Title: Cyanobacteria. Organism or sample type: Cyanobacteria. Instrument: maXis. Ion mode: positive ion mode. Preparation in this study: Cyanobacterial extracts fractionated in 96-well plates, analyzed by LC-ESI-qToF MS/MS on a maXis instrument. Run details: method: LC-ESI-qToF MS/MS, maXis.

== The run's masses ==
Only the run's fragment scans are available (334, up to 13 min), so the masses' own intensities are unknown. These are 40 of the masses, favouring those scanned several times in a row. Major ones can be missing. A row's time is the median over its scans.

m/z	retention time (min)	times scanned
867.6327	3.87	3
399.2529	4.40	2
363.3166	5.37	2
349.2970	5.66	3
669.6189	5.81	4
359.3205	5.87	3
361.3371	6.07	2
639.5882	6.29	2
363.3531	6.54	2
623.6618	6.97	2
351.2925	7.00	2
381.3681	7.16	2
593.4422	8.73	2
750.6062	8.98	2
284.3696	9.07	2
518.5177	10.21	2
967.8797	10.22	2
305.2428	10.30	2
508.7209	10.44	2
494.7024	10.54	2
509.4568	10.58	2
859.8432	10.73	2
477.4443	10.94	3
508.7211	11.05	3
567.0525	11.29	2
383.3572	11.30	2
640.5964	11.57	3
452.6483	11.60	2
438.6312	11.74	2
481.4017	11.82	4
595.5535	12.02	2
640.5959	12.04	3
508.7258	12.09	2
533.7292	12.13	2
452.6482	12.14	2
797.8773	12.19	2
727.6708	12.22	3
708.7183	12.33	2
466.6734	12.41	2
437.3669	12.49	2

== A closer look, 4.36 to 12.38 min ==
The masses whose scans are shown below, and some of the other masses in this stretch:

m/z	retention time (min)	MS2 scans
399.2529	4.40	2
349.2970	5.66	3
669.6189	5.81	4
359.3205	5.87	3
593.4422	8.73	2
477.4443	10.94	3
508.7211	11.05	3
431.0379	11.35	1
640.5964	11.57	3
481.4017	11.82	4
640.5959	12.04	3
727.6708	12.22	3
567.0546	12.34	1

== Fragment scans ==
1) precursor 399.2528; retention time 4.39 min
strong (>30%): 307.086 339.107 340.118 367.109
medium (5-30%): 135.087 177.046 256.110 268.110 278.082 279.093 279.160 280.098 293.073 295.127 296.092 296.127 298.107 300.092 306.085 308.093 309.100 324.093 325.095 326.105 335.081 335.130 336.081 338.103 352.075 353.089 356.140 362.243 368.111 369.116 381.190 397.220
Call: Best ion formula, uncertain: C25H35O4+. This scan alone may not settle the call. Much of the strong signal is not assigned to this ion.

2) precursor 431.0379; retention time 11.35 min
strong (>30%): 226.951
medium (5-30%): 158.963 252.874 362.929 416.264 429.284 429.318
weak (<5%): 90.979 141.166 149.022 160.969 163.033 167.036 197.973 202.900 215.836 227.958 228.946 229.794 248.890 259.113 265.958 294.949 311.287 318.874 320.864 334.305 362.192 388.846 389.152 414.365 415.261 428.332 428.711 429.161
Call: Likely inorganic or metal-containing ion. (p = 0.80)

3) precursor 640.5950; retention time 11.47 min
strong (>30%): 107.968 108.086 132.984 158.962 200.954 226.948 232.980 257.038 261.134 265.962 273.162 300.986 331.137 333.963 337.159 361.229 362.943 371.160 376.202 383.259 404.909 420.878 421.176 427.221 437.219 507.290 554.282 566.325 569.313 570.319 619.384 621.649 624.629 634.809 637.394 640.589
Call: Best ion formula, uncertain: C39H78NO5+. This scan alone may not settle the call.

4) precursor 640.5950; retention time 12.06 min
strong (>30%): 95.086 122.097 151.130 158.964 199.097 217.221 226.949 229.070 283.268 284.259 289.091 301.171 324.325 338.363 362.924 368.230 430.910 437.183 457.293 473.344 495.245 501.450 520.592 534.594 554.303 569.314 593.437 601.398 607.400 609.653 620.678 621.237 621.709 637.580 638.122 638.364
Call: Best ion formula, uncertain: C39H78NO5+. This scan alone may not settle the call.

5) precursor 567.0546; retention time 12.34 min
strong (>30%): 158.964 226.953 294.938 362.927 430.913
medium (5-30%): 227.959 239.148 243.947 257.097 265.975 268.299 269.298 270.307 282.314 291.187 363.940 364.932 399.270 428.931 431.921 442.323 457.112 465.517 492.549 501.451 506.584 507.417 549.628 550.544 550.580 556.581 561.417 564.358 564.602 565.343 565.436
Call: Likely inorganic or metal-containing ion. This scan alone may not settle the call. (p = 0.69)

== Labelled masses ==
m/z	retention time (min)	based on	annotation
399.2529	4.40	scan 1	tentatively C25H35O4+ (the spectrum may be mixed)
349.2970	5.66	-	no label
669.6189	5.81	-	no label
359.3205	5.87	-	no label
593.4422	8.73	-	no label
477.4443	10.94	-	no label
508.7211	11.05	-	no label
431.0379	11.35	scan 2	probably an inorganic or metal-containing ion
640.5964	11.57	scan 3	tentatively C39H78NO5+
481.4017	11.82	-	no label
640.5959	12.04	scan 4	tentatively C39H78NO5+
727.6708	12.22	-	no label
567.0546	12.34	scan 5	probably an inorganic or metal-containing ion